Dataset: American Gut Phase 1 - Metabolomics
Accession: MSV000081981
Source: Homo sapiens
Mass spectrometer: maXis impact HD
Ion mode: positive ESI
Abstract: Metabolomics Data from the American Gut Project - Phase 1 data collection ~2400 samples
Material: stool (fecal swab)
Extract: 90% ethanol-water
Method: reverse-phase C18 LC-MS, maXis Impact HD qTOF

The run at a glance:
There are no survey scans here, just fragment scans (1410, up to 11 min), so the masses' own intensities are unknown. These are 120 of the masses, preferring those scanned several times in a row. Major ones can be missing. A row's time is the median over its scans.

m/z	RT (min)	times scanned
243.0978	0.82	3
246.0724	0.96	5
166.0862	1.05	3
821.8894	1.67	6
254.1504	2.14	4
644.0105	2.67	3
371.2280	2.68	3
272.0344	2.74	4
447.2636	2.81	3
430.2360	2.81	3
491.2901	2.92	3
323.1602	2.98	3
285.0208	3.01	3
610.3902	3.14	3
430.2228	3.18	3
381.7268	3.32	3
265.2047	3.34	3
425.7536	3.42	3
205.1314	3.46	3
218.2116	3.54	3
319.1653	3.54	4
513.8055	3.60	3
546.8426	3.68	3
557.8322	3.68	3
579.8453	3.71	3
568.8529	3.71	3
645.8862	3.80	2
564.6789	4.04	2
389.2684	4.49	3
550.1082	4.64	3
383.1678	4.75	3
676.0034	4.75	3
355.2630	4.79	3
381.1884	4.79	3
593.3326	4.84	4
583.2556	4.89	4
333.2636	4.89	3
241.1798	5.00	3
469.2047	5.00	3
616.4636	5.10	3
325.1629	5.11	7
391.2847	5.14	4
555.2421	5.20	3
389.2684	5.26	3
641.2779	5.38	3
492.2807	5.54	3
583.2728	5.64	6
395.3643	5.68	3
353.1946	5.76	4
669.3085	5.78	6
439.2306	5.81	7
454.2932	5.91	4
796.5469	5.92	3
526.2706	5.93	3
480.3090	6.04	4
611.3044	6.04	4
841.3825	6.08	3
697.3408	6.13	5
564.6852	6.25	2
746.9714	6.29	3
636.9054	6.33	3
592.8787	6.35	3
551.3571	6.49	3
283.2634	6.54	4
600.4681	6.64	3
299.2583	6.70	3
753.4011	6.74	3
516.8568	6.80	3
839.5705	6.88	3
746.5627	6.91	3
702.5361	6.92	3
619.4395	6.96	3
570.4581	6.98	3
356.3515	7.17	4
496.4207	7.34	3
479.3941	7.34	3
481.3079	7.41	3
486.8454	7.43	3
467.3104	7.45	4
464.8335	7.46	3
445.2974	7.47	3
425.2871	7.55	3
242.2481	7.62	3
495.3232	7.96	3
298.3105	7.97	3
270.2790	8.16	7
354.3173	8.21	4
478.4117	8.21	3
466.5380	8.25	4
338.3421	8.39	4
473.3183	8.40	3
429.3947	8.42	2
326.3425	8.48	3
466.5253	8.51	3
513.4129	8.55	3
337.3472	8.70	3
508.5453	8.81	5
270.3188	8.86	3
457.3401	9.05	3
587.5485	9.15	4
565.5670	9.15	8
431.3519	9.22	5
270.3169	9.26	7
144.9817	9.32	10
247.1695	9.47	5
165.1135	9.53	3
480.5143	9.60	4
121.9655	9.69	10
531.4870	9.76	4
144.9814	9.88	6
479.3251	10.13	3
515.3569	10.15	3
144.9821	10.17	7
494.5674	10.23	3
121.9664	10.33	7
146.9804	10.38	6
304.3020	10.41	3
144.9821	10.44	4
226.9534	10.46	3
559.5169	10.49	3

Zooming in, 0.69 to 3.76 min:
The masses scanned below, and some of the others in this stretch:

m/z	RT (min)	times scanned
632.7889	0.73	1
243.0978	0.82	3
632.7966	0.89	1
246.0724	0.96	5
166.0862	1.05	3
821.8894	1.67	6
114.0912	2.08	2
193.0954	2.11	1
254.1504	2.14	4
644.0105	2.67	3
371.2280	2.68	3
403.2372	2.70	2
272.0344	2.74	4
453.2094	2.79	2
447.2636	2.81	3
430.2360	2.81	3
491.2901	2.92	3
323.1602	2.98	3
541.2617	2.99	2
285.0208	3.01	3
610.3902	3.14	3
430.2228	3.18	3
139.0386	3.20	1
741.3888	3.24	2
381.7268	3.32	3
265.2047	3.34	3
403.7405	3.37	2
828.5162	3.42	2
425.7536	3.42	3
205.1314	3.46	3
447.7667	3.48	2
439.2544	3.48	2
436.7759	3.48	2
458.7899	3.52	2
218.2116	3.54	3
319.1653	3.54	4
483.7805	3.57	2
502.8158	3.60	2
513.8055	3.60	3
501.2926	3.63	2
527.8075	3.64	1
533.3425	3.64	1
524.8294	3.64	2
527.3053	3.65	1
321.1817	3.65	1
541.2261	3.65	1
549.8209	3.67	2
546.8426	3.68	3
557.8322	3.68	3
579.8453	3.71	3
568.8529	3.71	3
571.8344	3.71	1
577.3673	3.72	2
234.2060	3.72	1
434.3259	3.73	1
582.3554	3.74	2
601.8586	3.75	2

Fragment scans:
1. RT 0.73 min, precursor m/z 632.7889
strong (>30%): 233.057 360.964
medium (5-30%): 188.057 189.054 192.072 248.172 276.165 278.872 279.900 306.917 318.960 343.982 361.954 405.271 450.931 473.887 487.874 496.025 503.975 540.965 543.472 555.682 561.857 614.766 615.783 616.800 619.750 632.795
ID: Reads as inorganic or metal-containing ion.

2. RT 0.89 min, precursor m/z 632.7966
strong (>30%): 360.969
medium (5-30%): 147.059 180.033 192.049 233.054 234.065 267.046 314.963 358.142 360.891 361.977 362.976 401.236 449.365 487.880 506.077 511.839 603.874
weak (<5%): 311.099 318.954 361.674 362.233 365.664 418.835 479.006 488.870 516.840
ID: Reads as inorganic or metal-containing ion. A better scan would help confirm this.

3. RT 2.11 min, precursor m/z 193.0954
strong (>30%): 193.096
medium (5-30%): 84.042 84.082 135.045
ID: Best ion formula, uncertain: C8H14N2NaO2+. Another ion of the same compound would help confirm this.

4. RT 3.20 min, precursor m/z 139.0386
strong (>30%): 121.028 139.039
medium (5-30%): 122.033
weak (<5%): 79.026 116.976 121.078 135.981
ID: Tentatively Salicylic acid, O=C(O)c1ccccc1O (C7H6O3, [M+H]+).
Assigned peaks:
121.028 C7H5O2+
139.039 C7H7O3+ precursor
Chance of each structure for C7H6O3 [M+H]+:
Salicylic acid, O=C(O)c1ccccc1O 0.52
4-Hydroxybenzoic acid, O=C(O)c1ccc(O)cc1 0.09
not listed 0.39

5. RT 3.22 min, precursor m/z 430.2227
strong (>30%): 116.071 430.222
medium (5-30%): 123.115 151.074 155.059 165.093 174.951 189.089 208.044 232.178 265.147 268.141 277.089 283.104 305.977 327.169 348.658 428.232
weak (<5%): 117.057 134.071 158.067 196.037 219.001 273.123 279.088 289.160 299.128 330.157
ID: Best ion formula, uncertain: C24H32NO6+.

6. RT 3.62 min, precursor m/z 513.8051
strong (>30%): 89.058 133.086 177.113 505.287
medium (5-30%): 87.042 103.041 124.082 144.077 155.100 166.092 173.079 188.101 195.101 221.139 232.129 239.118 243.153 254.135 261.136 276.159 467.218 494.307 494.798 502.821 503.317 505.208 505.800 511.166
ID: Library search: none. Formula: undetermined.

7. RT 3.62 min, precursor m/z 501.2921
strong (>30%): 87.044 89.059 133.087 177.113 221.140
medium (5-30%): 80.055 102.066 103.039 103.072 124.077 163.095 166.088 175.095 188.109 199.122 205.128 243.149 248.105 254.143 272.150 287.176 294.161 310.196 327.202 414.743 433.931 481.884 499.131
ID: Best ion formula, uncertain: C22H45O12+. A better scan would help confirm this.

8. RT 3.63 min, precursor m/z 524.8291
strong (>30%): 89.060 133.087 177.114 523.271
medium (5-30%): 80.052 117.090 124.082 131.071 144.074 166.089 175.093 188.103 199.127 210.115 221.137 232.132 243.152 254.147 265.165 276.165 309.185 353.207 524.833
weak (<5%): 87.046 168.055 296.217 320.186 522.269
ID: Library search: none. Formula: undetermined. Fragments with one fitting formula: 89.060 C4H9O2+.

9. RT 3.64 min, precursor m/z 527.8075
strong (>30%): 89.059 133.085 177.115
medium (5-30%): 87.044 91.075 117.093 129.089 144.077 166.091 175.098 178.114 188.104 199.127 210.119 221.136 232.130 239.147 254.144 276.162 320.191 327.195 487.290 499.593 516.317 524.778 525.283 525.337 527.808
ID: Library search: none. Formula: undetermined. Fragments with one fitting formula: 91.075 C4H11O2+, 89.059 C4H9O2+, 87.044 C4H7O2+.

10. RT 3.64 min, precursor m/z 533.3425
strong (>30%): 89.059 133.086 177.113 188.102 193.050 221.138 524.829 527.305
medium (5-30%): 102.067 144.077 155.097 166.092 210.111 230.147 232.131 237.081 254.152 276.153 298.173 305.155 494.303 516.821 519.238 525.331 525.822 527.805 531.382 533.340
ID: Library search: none. Formula: undetermined. Fragments with one fitting formula: 89.059 C4H9O2+.

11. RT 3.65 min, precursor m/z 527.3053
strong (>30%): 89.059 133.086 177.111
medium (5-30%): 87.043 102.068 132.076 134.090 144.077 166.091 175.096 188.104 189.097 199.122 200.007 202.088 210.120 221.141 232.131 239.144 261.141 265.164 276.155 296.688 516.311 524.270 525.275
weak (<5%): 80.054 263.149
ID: Best ion formula, uncertain: C24H47O12+. A better scan would help confirm this.
Assigned peaks:
89.059 C4H9O2+
175.096 C8H15O4+
263.149 C12H23O6+
265.164 C12H25O6+

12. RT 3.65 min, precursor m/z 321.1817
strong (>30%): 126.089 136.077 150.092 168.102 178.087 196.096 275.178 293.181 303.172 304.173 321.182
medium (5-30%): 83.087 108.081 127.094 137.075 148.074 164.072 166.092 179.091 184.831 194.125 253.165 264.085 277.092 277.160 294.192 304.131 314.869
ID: C17H25N2O4+; most likely C17H24N2O4 as [M+H]+. No structure assigned. A better scan would help confirm this.
Assigned peaks:
108.081 C7H10N+
150.092 C9H12NO+
168.102 C9H14NO2+
178.087 C10H12NO2+
196.096 C10H14NO3+
303.172 C17H23N2O3+
321.182 C17H25N2O4+ precursor

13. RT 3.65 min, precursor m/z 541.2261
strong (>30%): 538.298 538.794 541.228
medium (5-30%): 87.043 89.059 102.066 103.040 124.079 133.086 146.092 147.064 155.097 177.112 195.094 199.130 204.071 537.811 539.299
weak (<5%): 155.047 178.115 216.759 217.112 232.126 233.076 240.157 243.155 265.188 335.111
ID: Best ion formula, uncertain: C24H38NaO12+. Another ion of the same compound would help confirm this.

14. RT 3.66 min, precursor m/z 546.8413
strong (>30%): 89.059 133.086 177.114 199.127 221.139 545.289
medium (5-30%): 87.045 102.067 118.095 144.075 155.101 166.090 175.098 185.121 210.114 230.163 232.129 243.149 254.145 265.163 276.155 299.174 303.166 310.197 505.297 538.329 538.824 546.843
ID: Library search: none. Formula: undetermined. Fragments with one fitting formula: 89.059 C4H9O2+.

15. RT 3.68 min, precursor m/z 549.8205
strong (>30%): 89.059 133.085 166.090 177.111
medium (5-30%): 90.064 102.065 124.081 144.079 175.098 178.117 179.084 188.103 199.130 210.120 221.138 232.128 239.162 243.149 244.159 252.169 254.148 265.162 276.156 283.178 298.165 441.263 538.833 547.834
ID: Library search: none. Formula: undetermined. Fragments with one fitting formula: 102.065 C3H8N3O+, 89.059 C4H9O2+.

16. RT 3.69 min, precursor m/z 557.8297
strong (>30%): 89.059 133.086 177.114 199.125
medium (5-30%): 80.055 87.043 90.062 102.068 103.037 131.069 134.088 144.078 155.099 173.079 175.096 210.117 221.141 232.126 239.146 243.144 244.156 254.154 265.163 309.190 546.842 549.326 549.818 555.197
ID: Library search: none. Formula: undetermined. Fragments with one fitting formula: 89.059 C4H9O2+, 87.043 C4H7O2+.

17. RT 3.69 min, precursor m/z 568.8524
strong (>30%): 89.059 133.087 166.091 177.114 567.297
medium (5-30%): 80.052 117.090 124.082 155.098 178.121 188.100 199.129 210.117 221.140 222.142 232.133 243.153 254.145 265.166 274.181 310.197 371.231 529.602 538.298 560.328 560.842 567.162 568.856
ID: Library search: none. Formula: undetermined. Fragments with one fitting formula: 89.059 C4H9O2+.

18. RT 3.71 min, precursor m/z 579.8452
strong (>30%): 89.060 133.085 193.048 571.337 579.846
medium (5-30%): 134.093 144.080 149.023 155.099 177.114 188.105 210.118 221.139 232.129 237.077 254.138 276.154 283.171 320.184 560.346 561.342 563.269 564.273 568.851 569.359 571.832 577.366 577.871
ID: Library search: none. Formula: undetermined. Fragments with one fitting formula: 144.080 C10H10N+, 89.060 C4H9O2+.

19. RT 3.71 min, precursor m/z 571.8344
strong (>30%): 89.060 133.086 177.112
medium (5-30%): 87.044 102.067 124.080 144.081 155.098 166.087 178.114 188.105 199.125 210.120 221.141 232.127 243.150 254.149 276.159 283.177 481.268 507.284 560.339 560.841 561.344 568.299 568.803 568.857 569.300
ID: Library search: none. Formula: undetermined. Fragments with one fitting formula: 144.081 C10H10N+, 89.060 C4H9O2+, 87.044 C4H7O2+.

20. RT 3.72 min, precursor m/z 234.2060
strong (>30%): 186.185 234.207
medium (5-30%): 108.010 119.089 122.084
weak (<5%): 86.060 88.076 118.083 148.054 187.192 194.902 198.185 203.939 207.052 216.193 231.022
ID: Ion formula C12H28NO3+; adduct and structure open. A better scan would help confirm this.
Assigned peaks:
86.060 C4H8NO+
88.076 C4H10NO+
186.185 C11H24NO+
198.185 C12H24NO+
234.207 C12H28NO3+ precursor
Chance of each structure for C12H27NO3 [M+H]+:
N,N-bis(2-hydroxyethyl)octan-1-amine oxide, CCCCCCCC[N+]([O-])(CCO)CCO 0.20
not listed 0.80

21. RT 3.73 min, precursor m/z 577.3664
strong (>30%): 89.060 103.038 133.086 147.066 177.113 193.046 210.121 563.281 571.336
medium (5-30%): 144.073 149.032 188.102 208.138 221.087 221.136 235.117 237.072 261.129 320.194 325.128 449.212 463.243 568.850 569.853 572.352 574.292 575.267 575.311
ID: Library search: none. Formula: undetermined. Fragments with one fitting formula: 103.038 C4H7O3+, 89.060 C4H9O2+.

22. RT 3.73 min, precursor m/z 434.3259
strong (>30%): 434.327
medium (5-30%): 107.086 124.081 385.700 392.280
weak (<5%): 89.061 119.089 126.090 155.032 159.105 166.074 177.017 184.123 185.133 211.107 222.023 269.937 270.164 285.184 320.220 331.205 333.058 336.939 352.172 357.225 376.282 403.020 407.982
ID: Best ion formula, uncertain: C26H44NO4+.

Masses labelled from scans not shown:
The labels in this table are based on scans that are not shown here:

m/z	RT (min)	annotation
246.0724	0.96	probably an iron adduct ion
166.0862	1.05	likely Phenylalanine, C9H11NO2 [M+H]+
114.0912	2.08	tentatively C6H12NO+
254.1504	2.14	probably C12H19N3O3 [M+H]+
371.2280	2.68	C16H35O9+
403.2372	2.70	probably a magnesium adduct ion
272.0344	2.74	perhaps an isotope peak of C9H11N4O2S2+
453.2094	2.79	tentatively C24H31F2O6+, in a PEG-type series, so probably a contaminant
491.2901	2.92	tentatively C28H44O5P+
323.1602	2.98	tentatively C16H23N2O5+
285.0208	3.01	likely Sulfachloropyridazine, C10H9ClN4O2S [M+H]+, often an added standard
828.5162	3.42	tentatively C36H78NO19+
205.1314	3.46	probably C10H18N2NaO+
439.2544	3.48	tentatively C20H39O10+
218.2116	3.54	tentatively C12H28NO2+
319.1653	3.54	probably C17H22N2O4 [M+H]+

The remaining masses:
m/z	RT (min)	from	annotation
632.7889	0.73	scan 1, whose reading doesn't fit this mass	unknown
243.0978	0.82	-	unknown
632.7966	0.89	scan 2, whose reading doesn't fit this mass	unknown
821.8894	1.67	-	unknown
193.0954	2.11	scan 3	tentatively C8H14N2NaO2+
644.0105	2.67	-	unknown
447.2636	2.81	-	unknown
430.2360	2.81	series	likely an ethoxylated polymer, one of a series with steps of C2H4O
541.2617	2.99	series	likely an ethoxylated polymer, one of a series with steps of C2H4O
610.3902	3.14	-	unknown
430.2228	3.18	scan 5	tentatively C24H32NO6+
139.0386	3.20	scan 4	tentatively Salicylic acid, C7H6O3 [M+H]+
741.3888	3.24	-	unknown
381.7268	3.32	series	likely an ethoxylated polymer, one of a series with steps of C2H4O
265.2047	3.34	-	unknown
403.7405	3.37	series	likely an ethoxylated polymer, one of a series with steps of C2H4O
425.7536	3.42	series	likely an ethoxylated polymer, one of a series with steps of C2H4O
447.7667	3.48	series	likely an ethoxylated polymer, one of a series with steps of C2H4O
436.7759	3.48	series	likely an ethoxylated polymer, one of a series with steps of C2H4O
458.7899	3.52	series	likely an ethoxylated polymer, one of a series with steps of C2H4O
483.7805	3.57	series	likely an ethoxylated polymer, one of a series with steps of C2H4O
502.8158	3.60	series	likely an ethoxylated polymer, one of a series with steps of C2H4O
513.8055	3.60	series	likely an ethoxylated polymer, one of a series with steps of C2H4O
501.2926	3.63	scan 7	tentatively C22H45O12+
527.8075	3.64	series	likely an ethoxylated polymer, one of a series with steps of C2H4O
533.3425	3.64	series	likely an ethoxylated polymer, one of a series with steps of C2H4O
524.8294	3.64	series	likely an ethoxylated polymer, one of a series with steps of C2H4O
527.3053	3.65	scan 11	tentatively C24H47O12+
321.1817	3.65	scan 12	probably C17H24N2O4 [M+H]+
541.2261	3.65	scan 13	tentatively C24H38NaO12+
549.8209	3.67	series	likely an ethoxylated polymer, one of a series with steps of C2H4O
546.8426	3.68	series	likely an ethoxylated polymer, one of a series with steps of C2H4O
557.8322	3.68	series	likely an ethoxylated polymer, one of a series with steps of C2H4O
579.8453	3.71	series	likely an ethoxylated polymer, one of a series with steps of C2H4O
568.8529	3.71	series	likely an ethoxylated polymer, one of a series with steps of C2H4O
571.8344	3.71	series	likely an ethoxylated polymer, one of a series with steps of C2H4O
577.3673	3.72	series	likely an ethoxylated polymer, one of a series with steps of C2H4O
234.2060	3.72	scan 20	probably C12H28NO3+
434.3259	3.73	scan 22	tentatively C26H44NO4+
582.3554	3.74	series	likely an ethoxylated polymer, one of a series with steps of C2H4O
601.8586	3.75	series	likely an ethoxylated polymer, one of a series with steps of C2H4O